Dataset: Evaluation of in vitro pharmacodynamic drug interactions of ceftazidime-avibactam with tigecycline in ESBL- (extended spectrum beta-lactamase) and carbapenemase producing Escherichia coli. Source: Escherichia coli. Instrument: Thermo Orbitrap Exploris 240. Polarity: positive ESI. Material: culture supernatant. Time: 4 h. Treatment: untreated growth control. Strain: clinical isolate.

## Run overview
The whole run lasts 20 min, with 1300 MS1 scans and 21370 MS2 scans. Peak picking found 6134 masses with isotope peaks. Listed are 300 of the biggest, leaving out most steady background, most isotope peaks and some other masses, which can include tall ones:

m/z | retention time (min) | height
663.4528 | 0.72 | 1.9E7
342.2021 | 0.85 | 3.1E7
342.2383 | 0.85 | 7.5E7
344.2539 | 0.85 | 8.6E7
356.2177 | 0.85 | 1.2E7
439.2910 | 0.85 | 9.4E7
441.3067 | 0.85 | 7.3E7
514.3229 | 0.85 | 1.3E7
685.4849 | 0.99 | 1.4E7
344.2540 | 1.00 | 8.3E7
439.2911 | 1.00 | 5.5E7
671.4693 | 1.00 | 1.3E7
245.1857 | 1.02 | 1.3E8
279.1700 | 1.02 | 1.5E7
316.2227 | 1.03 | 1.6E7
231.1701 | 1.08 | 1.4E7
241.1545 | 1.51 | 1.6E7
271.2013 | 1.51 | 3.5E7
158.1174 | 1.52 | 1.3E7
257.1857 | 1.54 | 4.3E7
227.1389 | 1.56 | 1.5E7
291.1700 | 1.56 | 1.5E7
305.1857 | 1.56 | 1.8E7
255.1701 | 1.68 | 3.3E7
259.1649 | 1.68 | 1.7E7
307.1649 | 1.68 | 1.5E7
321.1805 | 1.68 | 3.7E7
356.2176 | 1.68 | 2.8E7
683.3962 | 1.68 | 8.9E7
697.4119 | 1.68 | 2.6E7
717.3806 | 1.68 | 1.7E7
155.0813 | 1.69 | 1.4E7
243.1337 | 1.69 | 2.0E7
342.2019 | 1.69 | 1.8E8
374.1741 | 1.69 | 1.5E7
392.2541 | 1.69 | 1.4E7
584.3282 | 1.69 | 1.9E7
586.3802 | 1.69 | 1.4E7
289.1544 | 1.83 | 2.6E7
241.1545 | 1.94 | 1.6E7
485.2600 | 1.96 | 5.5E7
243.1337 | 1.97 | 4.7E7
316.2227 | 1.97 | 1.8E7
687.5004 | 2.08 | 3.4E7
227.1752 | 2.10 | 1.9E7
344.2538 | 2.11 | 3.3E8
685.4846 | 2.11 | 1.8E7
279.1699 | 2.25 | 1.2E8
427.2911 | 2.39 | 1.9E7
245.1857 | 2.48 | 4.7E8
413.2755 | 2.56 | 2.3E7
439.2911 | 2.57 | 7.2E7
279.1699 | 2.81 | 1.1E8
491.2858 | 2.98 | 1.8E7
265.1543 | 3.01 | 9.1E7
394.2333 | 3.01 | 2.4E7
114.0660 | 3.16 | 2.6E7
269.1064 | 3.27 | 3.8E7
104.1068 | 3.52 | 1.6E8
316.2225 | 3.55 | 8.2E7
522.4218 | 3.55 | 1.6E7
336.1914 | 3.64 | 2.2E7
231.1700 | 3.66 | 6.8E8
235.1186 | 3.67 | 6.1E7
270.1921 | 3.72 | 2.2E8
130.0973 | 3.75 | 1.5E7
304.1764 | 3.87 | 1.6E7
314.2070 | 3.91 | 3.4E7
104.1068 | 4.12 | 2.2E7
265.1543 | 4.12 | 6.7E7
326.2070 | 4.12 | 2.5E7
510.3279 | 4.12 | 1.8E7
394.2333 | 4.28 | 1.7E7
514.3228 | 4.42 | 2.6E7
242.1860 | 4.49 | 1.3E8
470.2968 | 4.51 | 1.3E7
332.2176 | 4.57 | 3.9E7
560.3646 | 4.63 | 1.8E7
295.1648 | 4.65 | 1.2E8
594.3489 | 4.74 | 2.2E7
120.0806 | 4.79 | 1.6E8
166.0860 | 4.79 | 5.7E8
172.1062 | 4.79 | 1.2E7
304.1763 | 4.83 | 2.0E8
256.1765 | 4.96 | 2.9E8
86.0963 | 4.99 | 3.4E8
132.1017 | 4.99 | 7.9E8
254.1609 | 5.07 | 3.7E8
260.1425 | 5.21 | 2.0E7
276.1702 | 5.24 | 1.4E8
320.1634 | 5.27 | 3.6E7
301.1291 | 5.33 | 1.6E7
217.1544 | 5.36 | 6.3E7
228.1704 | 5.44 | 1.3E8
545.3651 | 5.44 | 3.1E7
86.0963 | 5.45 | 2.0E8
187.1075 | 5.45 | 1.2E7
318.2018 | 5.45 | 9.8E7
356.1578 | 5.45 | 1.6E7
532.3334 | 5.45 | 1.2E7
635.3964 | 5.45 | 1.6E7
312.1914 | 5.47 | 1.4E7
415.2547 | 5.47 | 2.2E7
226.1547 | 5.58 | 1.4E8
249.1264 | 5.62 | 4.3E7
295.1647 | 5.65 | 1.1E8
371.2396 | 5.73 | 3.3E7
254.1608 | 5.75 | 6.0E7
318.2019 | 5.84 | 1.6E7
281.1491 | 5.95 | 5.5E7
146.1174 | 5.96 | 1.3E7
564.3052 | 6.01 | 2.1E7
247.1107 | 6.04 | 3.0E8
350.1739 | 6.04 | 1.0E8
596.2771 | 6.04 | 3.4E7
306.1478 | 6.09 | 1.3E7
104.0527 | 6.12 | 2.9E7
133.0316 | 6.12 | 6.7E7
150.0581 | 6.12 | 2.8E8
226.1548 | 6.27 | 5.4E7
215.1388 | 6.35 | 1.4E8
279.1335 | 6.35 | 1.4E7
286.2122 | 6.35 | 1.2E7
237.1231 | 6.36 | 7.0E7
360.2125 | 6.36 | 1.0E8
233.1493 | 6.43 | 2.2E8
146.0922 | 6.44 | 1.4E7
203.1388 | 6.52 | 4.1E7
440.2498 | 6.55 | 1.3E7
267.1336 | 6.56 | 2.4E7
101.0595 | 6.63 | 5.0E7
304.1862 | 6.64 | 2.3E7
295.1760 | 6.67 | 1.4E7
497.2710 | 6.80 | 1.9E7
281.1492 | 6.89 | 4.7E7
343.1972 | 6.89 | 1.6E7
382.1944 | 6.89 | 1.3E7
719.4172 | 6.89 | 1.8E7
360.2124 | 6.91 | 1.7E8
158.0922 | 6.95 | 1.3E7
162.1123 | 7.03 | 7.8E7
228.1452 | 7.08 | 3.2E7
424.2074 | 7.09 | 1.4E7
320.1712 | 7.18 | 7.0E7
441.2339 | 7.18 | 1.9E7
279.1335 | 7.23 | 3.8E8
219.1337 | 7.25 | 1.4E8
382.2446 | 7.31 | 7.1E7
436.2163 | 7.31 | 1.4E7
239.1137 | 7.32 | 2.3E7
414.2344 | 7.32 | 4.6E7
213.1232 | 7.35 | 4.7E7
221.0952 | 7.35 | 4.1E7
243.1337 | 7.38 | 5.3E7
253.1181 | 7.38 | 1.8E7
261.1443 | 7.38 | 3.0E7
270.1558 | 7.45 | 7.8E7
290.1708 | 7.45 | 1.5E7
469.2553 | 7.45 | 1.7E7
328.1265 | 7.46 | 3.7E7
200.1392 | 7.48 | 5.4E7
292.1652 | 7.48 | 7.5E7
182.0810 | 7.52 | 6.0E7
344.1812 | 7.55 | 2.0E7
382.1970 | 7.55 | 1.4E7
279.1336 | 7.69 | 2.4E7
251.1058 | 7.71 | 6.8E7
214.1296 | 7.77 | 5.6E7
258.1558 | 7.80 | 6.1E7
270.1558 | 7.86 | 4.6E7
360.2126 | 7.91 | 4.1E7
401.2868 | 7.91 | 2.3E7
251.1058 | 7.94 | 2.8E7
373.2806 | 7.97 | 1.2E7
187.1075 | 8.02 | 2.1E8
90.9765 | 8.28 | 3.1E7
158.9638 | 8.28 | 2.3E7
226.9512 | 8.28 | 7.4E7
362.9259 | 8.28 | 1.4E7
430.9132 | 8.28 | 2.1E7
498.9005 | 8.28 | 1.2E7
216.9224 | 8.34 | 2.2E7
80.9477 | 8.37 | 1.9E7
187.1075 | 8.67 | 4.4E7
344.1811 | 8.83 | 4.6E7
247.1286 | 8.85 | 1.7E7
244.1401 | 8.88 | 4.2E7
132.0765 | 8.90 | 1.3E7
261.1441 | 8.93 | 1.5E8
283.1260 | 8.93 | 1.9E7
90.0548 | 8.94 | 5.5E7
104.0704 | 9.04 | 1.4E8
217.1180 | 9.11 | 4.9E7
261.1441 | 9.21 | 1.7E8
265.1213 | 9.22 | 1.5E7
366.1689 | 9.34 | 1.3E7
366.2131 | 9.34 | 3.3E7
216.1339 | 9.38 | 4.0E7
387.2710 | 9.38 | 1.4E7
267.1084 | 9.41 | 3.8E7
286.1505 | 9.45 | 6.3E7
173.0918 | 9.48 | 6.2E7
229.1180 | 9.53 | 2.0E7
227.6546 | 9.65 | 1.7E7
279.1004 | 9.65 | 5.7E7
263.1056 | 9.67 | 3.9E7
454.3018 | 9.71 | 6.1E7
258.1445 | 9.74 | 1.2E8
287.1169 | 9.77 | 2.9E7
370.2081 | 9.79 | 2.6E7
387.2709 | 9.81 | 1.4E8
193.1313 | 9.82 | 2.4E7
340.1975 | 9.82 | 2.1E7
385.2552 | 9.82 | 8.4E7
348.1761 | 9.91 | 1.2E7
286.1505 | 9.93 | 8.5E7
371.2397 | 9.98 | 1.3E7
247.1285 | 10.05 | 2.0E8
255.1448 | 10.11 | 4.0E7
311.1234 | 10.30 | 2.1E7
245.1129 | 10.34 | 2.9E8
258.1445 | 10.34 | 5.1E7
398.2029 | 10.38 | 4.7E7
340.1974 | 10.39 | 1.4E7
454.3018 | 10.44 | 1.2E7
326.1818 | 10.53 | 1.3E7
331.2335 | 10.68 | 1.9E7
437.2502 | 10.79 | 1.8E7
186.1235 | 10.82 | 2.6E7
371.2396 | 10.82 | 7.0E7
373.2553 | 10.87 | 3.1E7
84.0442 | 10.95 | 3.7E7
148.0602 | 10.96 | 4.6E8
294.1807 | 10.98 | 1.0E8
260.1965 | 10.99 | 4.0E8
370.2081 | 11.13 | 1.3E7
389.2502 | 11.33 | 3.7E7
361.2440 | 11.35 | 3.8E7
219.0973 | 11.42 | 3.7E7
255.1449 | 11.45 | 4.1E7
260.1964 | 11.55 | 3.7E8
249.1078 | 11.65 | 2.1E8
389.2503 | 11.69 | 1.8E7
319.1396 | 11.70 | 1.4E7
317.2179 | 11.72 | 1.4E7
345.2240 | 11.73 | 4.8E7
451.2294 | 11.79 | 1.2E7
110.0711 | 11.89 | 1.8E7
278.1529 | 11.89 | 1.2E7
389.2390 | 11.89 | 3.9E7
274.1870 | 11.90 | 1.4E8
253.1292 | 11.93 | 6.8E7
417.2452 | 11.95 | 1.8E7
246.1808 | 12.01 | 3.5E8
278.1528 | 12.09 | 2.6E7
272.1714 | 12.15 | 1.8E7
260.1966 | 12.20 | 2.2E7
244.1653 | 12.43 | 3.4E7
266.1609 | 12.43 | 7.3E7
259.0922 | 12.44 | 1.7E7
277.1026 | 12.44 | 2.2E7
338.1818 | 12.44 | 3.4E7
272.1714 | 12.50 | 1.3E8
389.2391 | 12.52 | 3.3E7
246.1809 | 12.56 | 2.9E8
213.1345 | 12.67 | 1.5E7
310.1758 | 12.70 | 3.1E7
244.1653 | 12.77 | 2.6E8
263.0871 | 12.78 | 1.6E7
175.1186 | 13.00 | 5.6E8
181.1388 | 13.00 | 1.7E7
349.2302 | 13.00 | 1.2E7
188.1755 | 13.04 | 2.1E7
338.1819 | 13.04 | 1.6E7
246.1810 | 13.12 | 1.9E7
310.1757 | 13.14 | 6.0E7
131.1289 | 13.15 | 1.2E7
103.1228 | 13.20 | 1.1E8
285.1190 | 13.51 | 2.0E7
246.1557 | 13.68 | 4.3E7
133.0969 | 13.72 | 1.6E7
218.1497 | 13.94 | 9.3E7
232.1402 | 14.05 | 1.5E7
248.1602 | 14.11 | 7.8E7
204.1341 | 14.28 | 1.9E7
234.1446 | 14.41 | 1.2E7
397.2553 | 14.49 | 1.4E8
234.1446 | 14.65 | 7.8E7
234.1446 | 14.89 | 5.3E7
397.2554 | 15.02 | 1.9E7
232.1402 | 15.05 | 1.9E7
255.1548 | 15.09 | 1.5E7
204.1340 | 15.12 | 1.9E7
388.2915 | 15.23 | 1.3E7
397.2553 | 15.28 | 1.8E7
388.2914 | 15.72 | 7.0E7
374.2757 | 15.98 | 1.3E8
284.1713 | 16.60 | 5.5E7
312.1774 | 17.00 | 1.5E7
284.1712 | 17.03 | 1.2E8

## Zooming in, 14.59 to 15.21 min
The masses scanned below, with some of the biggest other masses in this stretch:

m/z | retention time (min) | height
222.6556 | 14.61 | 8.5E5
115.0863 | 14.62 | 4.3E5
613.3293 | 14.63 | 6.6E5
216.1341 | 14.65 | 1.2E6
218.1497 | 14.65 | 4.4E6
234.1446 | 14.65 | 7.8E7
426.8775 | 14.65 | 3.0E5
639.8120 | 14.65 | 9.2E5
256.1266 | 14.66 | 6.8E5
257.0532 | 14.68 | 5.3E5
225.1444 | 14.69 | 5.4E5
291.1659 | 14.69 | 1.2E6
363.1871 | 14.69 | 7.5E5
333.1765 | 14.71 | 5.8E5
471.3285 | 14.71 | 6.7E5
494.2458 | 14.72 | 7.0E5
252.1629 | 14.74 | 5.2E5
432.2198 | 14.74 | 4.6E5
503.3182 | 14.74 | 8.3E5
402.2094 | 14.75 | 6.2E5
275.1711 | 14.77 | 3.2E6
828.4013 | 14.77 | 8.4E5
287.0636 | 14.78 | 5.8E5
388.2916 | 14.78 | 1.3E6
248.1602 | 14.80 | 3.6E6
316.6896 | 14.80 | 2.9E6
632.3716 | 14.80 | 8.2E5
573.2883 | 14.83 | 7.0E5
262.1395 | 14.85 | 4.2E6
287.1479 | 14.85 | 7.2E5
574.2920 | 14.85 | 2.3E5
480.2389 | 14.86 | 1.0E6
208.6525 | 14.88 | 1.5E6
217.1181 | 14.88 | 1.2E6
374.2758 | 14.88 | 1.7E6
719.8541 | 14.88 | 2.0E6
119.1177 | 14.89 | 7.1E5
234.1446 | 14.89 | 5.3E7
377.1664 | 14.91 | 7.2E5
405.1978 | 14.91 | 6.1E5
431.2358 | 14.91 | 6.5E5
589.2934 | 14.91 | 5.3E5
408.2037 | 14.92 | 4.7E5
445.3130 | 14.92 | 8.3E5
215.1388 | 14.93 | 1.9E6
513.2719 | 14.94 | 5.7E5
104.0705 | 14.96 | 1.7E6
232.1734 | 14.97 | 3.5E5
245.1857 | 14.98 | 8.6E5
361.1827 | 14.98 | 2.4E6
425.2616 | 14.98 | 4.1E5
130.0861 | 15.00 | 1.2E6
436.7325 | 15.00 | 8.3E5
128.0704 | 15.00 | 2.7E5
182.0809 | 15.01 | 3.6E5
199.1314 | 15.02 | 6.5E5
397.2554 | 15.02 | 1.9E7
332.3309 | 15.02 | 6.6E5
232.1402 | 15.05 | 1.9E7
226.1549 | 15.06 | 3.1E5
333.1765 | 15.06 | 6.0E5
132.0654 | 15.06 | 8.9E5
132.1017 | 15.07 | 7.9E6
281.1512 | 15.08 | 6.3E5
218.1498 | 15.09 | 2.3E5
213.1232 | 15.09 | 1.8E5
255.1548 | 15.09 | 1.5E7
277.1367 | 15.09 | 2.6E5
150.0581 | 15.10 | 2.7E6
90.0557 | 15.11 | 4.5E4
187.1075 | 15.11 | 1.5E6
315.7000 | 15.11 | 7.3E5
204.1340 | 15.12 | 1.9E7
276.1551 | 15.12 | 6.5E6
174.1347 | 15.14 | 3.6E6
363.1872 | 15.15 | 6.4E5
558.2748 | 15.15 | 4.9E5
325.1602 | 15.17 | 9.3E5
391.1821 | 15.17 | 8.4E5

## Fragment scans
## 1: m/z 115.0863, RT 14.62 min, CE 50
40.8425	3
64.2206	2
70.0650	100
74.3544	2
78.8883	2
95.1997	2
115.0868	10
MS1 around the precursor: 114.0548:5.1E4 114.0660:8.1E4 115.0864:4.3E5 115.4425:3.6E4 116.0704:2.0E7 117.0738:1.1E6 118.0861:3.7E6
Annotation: The ion is C5H11N2O+. Likely class: Carboxylic acids and derivatives. A better scan would help confirm this.
Assigned peaks: 115.0868 precursor | 70.0650 C4H8N+

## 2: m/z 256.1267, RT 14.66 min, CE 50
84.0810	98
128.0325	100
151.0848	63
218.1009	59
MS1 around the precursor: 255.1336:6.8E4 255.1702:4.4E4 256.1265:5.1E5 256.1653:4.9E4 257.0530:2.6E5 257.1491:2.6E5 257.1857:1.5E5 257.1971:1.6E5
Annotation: Likely formula C9H19N3O4 ([M+Na]+, ion C9H19N3NaO4+). Likely class: Carboxylic acids and derivatives. This ion alone may not settle the call.
Assigned peaks: 151.0848 C6H12N2NaO+ | 128.0325 C3H7NNaO3+ | 84.0810 C5H10N+

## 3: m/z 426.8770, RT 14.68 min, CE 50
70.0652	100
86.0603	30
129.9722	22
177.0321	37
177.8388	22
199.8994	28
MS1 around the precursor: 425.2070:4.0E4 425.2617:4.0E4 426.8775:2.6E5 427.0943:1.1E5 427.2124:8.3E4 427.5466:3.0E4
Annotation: Fragments with one fitting formula: 86.0603 C4H8NO+, 70.0652 C4H8N+. Possible markers: 70.0652 (proline immonium). No confident formula. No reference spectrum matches.

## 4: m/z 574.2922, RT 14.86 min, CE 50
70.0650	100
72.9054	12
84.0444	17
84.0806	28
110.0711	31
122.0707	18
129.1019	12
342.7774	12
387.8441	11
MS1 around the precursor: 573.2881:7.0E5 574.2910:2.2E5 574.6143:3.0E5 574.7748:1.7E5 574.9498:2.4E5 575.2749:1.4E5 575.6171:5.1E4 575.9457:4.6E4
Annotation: Likely formula C25H36N10O6 ([M+H]+, ion C25H37N10O6+). Likely class: Polypeptides. What was isolated is the M+1 isotope of that ion. The spectrum may be mixed.

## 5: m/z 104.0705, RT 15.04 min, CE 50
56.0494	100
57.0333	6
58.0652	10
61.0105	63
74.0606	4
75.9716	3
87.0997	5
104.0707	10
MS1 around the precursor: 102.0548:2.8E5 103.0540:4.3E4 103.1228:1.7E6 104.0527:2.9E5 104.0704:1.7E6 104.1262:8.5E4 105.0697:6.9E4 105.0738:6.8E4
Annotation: Likely formula C4H9NO2 ([M+H]+, ion C4H10NO2+).
Chance of each structure for C4H9NO2 [M+H]+: (3-aminooxetan-3-yl)methanol, NC1(CO)COC1 0.11 | other 0.89
Assigned peaks: 104.0707 precursor | 58.0652 C3H8N+ | 57.0333 C3H5O+ | 56.0494 C3H6N+

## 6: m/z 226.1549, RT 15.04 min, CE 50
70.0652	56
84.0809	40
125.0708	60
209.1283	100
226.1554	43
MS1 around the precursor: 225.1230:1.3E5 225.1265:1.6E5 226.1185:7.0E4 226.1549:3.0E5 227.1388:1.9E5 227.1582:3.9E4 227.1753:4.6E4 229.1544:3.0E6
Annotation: Likely formula C11H19N3O2 ([M+H]+, ion C11H20N3O2+). Likely class: Carboxylic acids and derivatives.
Assigned peaks: 226.1554 precursor | 209.1283 C11H17N2O2+ | 125.0708 C6H9N2O+ | 84.0809 C5H10N+ | 70.0652 C4H8N+

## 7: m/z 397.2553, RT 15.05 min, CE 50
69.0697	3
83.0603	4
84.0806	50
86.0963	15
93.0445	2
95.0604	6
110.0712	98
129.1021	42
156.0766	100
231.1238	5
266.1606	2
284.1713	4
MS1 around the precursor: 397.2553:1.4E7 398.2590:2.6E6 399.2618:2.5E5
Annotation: Tentatively CC(C)CC(NC(=O)C(Cc1cnc[nH]1)NC(=O)C(N)CCCCN)C(=O)O or a related isomer (C18H32N6O4, [M+H]+). Likely class: Polypeptides.
Assigned peaks: 156.0766 C6H10N3O2+ | 129.1021 C6H13N2O+ | 110.0712 C5H8N3+ | 95.0604 C5H7N2+ | 86.0963 C5H12N+ | 84.0806 C5H10N+

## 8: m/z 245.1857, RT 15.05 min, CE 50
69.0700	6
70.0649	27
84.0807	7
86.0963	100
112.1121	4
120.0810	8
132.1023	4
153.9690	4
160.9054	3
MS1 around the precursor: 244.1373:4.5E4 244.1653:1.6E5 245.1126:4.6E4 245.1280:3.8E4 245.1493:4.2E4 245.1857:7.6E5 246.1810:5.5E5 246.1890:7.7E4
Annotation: Tentatively H-Leu-Ile-OH, CCC(C)C(NC(=O)C(N)CC(C)C)C(=O)O or a related isomer (C12H24N2O3, [M+H]+). Likely class: Carboxylic acids and derivatives.
Assigned peaks: 132.1023 C6H14NO2+ | 120.0810 C8H10N+ | 86.0963 C5H12N+ | 84.0807 C5H10N+ | 70.0649 C4H8N+ | 69.0700 C5H9+

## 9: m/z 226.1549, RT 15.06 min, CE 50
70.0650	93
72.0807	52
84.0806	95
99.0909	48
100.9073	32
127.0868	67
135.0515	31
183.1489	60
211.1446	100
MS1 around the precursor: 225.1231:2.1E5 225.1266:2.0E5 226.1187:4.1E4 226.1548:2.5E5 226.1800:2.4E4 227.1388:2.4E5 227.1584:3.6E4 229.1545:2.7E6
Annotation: The ion is C11H20N3O2+.
Assigned peaks: 183.1489 C10H19N2O+ | 127.0868 C6H11N2O+ | 99.0909 C5H11N2+ | 84.0806 C5H10N+ | 72.0807 C4H10N+ | 70.0650 C4H8N+

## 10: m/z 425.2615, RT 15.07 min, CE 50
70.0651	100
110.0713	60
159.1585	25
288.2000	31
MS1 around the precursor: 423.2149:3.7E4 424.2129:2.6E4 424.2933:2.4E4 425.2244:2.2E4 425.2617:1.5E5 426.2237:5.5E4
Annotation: Tentatively CCC(C)C(NC(=O)C(N)CCCN=C(N)N)C(=O)NC(Cc1cnc[nH]1)C(=O)O or a related isomer (C18H32N8O4, [M+H]+). Likely class: Polypeptides.
Assigned peaks: 110.0713 C5H8N3+ | 70.0651 C4H8N+

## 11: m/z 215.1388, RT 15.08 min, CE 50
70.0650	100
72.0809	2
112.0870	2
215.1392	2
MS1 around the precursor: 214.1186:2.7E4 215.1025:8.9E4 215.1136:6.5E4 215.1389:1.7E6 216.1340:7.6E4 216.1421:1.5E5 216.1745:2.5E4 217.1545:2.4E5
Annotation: [M+H]+ of C10H18N2O3; probably H-Pro-Val-OH, CC(C)C(NC(=O)C1CCCN1)C(=O)O or a near isomer. Likely class: Carboxylic acids and derivatives.
Assigned peaks: 215.1392 precursor | 70.0650 C4H8N+

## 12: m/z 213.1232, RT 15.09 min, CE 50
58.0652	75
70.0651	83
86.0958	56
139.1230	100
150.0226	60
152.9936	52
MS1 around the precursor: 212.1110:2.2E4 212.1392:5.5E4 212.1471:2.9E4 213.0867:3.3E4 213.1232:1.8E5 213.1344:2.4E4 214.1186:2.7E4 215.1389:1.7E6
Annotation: The ion is C10H17N2O3+.
Chance of each structure for C10H16N2O3 [M+H]+: Pro-Pro, O=C(O)C1CCCN1C(=O)C1CCCN1 0.06 | staphyloamide B, CC(C)C1NC(=O)C2(O)CCCN2C1=O 0.04 | other 0.90
Assigned peaks: 139.1230 C8H15N2+ | 86.0958 C5H12N+ | 70.0651 C4H8N+ | 58.0652 C3H8N+

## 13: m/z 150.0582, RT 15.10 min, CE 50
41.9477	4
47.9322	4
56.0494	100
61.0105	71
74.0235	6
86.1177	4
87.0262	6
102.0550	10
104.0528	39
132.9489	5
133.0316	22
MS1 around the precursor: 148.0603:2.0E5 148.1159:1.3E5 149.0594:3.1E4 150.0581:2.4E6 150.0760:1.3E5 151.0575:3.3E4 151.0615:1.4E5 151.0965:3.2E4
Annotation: Neutral formula C5H11NO2S ([M+H]+); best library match Methionine, SMILES C(=O)(O)C(N)CCSC. Belongs to Organic acids and derivatives / Carboxylic acids and derivatives.
Assigned peaks: 133.0316 C5H9O2S+ | 104.0528 C4H10NS+ | 102.0550 C4H8NO2+ | 61.0105 C2H5S+ | 56.0494 C3H6N+

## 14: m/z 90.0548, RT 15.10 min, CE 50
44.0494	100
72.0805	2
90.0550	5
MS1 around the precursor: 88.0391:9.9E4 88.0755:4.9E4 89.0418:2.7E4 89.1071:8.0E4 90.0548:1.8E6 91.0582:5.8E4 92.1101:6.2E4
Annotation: Likely formula C3H7NO2 ([M+H]+, ion C3H8NO2+). A better scan would help confirm this.
Chance of each structure for C3H7NO2 [M+H]+: Alanine, CC(N)C(=O)O 0.31 | Sarcosine, CNCC(=O)O 0.03 | other 0.66
Assigned peaks: 90.0550 precursor | 44.0494 C2H6N+

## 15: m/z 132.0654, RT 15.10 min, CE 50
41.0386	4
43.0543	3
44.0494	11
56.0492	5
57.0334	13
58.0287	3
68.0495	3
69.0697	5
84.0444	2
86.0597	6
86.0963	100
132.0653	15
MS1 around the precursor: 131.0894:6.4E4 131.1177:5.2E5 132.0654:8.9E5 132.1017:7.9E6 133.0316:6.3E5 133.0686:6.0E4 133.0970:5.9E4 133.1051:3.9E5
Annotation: The ion is C5H10NO3+. Some main peaks are unassigned, so the spectrum may be mixed. The spectrum may be mixed.

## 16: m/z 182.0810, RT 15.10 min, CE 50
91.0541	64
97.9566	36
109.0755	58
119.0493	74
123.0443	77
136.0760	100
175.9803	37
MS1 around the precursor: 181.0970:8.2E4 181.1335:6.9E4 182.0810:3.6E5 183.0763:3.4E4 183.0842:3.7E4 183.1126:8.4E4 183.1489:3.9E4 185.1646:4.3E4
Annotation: C9H11NO3, seen as [M+H]+; assigned to Tyrosine, NC(Cc1ccc(O)cc1)C(=O)O. Likely class: Carboxylic acids and derivatives.
Chance of each structure for C9H11NO3 [M+H]+: Tyrosine, NC(Cc1ccc(O)cc1)C(=O)O 0.91 | other 0.09
Assigned peaks: 136.0760 C8H10NO+ tyrosine immonium | 123.0443 C7H7O2+ | 119.0493 C8H7O+ | 91.0541 C7H7+ benzyl/tropylium

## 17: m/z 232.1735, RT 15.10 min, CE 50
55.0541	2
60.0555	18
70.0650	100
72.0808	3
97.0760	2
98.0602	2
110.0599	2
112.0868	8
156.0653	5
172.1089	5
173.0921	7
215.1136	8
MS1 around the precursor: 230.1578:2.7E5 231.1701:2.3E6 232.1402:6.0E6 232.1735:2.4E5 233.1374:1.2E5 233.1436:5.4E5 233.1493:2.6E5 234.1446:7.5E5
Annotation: Likely formula C11H22N2O3 ([M+H]+, ion C11H23N2O3+). What was isolated is the M+1 isotope of that ion. The spectrum may be mixed.

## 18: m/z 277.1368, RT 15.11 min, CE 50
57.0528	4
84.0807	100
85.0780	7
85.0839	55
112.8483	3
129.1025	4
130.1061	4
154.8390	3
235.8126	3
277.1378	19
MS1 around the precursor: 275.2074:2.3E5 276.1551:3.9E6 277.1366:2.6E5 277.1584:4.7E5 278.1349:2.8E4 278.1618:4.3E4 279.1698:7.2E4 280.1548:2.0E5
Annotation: Likely formula C9H22N2O6 ([M+Na]+, ion C9H22N2NaO6+). This ion alone may not settle the call.
Assigned peaks: 277.1378 precursor | 129.1025 C6H13N2O+ | 84.0807 C5H10N+

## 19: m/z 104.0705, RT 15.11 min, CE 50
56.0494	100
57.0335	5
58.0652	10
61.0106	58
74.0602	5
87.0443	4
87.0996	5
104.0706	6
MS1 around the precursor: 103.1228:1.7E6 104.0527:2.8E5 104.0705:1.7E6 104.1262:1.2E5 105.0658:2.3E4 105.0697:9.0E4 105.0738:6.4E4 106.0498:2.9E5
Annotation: Likely formula C4H9NO2 ([M+H]+, ion C4H10NO2+).
Chance of each structure for C4H9NO2 [M+H]+: (3-aminooxetan-3-yl)methanol, NC1(CO)COC1 0.11 | other 0.89
Assigned peaks: 104.0706 precursor | 74.0602 C3H8NO+ | 58.0652 C3H8N+ | 57.0335 C3H5O+ | 56.0494 C3H6N+

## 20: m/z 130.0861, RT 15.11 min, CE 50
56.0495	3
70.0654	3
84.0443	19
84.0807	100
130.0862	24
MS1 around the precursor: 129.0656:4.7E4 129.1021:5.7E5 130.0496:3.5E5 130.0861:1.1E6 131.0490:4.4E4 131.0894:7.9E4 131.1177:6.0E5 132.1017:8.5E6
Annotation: The ion is C6H12NO2+. Likely class: Carboxylic acids and derivatives.
Assigned peaks: 130.0862 precursor | 84.0807 C5H10N+ | 84.0443 C4H6NO+

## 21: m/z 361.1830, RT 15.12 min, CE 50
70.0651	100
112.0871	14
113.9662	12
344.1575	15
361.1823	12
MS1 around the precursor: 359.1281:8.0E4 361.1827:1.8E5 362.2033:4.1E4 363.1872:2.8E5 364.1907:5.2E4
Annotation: Likely formula C13H24N6O6 ([M+H]+, ion C13H25N6O6+). A better scan would help confirm this.
Assigned peaks: 361.1823 precursor | 112.0871 C5H10N3+ | 70.0651 C4H8N+

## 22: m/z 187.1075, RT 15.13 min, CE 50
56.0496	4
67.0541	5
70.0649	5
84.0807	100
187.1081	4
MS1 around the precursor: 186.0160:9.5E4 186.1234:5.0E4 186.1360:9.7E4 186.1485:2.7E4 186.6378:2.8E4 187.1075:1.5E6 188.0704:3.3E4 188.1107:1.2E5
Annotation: The ion is C8H15N2O3+. Likely class: Carboxylic acids and derivatives.
Assigned peaks: 187.1081 precursor | 84.0807 C5H10N+ | 70.0649 C4H8N+ | 67.0541 C5H7+

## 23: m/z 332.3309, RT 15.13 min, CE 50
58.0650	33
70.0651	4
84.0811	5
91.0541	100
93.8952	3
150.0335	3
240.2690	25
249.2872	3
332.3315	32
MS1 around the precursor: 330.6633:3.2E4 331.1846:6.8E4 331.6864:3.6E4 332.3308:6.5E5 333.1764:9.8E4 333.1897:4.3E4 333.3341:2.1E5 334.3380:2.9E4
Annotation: The ion is C23H42N+. Likely class: Benzene and substituted derivatives.
Assigned peaks: 332.3315 precursor | 240.2690 C16H34N+ | 91.0541 C7H7+ | 84.0811 C5H10N+ | 58.0650 C3H8N+

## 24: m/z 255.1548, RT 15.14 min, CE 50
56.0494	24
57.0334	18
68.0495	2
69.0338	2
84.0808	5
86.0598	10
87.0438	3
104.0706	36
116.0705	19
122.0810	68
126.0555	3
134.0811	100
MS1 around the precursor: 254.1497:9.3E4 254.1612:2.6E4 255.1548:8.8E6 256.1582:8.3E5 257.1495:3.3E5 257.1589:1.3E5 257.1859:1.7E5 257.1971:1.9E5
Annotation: Appears at about the same time as scan 18, and together they fit one molecule, C9H22N2O6, as [M+Na]+ there and [M+H]+ here. That would make the ion C9H23N2O6+.
Chance of each structure for C9H22N2O6 [M+H]+: OCC(CO)(CO)NCNC(CO)(CO)CO (in silico) 0.21 | other 0.79
Assigned peaks: 134.0811 C5H12NO3+ | 122.0810 C4H12NO3+ | 116.0705 C5H10NO2+ | 104.0706 C4H10NO2+ | 86.0598 C4H8NO+ | 84.0808 C5H10N+ | 57.0334 C3H5O+ | 56.0494 C3H6N+

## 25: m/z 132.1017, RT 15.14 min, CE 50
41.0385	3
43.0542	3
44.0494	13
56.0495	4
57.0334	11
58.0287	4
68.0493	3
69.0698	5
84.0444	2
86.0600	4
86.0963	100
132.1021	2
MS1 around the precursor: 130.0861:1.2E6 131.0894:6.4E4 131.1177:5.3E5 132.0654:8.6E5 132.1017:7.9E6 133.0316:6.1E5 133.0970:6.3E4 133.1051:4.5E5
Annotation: Tentative: Leucine (C6H13NO2, [M+H]+), CC(C)CC(N)C(=O)O, or a close isomer. The spectrum does not separate it from Norleucine (CCCCC(N)C(=O)O). (Organic acids and derivatives / Carboxylic acids and derivatives).
Assigned peaks: 132.1021 precursor | 86.0963 C5H12N+ | 69.0698 C5H9+ | 44.0494 C2H6N+ | 43.0542 C3H7+ | 41.0385 C3H5+

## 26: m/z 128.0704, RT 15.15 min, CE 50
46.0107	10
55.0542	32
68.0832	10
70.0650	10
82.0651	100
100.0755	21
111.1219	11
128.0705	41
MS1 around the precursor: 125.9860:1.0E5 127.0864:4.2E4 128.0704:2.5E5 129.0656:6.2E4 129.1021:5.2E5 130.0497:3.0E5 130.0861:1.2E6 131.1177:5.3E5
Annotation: The ion is C6H10NO2+.
Assigned peaks: 128.0705 precursor | 100.0755 C5H10NO+ | 82.0651 C5H8N+ | 70.0650 C4H8N+ | 55.0542 C4H7+

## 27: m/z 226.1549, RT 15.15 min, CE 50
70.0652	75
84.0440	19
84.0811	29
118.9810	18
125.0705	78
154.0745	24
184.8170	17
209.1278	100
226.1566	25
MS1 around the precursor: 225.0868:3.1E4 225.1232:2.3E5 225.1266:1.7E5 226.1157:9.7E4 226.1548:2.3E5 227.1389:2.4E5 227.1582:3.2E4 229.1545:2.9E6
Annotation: Likely formula C11H19N3O2 ([M+H]+, ion C11H20N3O2+). Likely class: Carboxylic acids and derivatives.
Assigned peaks: 226.1566 precursor | 209.1278 C11H17N2O2+ | 154.0745 C7H10N2O2+• | 125.0705 C6H9N2O+ | 84.0811 C5H10N+ | 84.0440 C4H6NO+ | 70.0652 C4H8N+

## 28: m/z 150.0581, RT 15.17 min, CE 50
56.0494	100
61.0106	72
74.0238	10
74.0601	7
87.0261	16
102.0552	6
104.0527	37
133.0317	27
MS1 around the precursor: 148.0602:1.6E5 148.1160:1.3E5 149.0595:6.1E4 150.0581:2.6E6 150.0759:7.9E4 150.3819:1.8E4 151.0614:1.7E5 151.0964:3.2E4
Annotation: [M+H]+ of Methionine (C5H11NO2S); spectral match. CSCCC(N)C(=O)O. Belongs to Organic acids and derivatives > Carboxylic acids and derivatives.
Assigned peaks: 133.0317 C5H9O2S+ | 104.0527 C4H10NS+ | 102.0552 C4H8NO2+ | 87.0261 C4H7S+ | 74.0601 C3H8NO+ | 74.0238 C2H4NO2+ | 61.0106 C2H5S+ | 56.0494 C3H6N+

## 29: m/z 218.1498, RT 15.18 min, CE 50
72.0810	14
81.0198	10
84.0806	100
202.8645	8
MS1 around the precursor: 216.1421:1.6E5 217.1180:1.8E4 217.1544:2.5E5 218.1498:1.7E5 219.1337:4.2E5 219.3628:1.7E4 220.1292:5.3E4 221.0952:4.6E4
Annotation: The ion is C9H20N3O3+. Likely class: Carboxylic acids and derivatives.
Assigned peaks: 84.0806 C5H10N+ | 72.0810 C4H10N+

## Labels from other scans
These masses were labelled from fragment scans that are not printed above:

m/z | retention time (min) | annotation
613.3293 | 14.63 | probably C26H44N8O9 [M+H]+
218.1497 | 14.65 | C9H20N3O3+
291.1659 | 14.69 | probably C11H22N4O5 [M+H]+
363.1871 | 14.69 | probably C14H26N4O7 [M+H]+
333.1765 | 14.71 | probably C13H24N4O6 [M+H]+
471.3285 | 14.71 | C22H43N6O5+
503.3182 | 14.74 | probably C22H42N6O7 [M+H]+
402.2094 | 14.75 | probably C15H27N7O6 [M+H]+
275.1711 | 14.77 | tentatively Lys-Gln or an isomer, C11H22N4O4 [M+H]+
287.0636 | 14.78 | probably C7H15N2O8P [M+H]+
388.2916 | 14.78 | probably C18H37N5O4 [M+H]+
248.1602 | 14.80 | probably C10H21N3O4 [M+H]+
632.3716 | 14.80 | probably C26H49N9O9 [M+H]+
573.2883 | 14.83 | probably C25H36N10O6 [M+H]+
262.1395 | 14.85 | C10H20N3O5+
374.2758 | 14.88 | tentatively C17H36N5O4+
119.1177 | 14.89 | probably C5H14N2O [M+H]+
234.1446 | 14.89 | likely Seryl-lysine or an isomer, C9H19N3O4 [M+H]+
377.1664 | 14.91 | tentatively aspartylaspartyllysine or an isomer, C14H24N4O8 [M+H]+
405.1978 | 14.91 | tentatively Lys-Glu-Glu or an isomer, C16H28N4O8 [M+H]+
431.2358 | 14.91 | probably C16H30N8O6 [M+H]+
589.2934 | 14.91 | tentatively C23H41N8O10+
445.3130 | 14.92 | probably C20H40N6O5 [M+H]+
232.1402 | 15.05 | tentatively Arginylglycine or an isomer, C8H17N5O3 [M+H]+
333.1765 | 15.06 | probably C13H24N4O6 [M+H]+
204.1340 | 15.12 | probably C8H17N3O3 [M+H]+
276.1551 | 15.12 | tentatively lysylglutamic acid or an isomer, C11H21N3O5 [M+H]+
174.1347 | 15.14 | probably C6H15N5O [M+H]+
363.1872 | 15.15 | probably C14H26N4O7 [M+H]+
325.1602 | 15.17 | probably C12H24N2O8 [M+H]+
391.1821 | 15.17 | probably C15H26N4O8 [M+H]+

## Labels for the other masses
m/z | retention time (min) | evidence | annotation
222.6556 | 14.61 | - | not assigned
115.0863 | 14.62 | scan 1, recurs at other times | probably C5H11N2O+ (perhaps background, or a peak's tail)
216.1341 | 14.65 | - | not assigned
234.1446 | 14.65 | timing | probably [M+H]+ of the molecule that gives 256.1266 (C9H19N3O4)
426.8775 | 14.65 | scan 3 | not assigned
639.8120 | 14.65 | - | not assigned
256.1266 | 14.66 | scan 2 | probably C9H19N3O4 [M+Na]+
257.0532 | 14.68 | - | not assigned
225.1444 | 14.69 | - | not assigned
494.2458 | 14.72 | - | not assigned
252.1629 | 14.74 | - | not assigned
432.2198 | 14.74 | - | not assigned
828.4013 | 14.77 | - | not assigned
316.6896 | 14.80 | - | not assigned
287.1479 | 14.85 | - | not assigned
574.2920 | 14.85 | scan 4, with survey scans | probably an isotope peak of 573.2883
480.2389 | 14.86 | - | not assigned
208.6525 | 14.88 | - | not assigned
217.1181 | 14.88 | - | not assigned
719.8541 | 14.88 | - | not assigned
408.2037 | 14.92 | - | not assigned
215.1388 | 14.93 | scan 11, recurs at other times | likely H-Pro-Val-OH or an isomer, C10H18N2O3 [M+H]+ (perhaps background, or a peak's tail)
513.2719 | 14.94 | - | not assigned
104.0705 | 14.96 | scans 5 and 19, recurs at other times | probably C4H9NO2 [M+H]+ (perhaps background, or a peak's tail)
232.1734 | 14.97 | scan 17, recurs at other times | perhaps an isotope peak of C11H23N2O3+ (perhaps background, or a peak's tail)
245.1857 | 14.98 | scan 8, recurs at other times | tentatively H-Leu-Ile-OH or an isomer, C12H24N2O3 [M+H]+ (perhaps background, or a peak's tail)
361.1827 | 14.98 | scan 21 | probably C13H24N6O6 [M+H]+
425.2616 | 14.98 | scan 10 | tentatively CCC(C)C(NC(=O)C(N)CCCN=C(N)N)C(=O)NC(Cc1cnc[nH]1)C(=O)O or an isomer, C18H32N8O4 [M+H]+
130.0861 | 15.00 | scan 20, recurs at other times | C6H12NO2+ (perhaps background, or a peak's tail)
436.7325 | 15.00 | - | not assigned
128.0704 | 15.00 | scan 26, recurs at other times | C6H10NO2+ (perhaps background, or a peak's tail)
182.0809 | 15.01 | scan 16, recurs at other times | Tyrosine, C9H11NO3 [M+H]+ (perhaps background, or a peak's tail)
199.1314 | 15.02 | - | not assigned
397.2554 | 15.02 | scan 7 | tentatively CC(C)CC(NC(=O)C(Cc1cnc[nH]1)NC(=O)C(N)CCCCN)C(=O)O or an isomer, C18H32N6O4 [M+H]+
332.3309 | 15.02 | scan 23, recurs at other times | C23H42N+ (perhaps background, or a peak's tail)
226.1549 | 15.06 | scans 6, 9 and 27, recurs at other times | probably C11H19N3O2 [M+H]+ (perhaps background, or a peak's tail)
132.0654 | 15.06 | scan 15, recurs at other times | probably C5H10NO3+ (the spectrum may be mixed) (perhaps background, or a peak's tail)
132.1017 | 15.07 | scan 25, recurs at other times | tentatively Leucine or an isomer, C6H13NO2 [M+H]+ (perhaps background, or a peak's tail)
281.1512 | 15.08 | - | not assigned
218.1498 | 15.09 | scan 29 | C9H20N3O3+
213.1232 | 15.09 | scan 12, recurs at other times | C10H17N2O3+ (perhaps background, or a peak's tail)
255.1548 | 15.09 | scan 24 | probably C9H22N2O6 [M+H]+
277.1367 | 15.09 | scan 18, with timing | probably [M+Na]+ of the molecule that gives 255.1548 (C9H22N2O6)
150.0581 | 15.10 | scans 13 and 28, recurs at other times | putatively Methionine, C5H11NO2S [M+H]+ (perhaps background, or a peak's tail)
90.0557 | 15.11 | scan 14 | probably C3H7NO2 [M+H]+
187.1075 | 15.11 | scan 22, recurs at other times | C8H15N2O3+ (perhaps background, or a peak's tail)
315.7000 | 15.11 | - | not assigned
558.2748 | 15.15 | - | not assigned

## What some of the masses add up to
- At 14.66 min, 2 masses probably come from one molecule, C9H19N3O4: 256.1266 [M+Na]+ and 234.1446 [M+H]+.
- At 15.09 min, 2 masses probably come from one molecule, C9H22N2O6: 255.1548 [M+H]+ and 277.1367 [M+Na]+.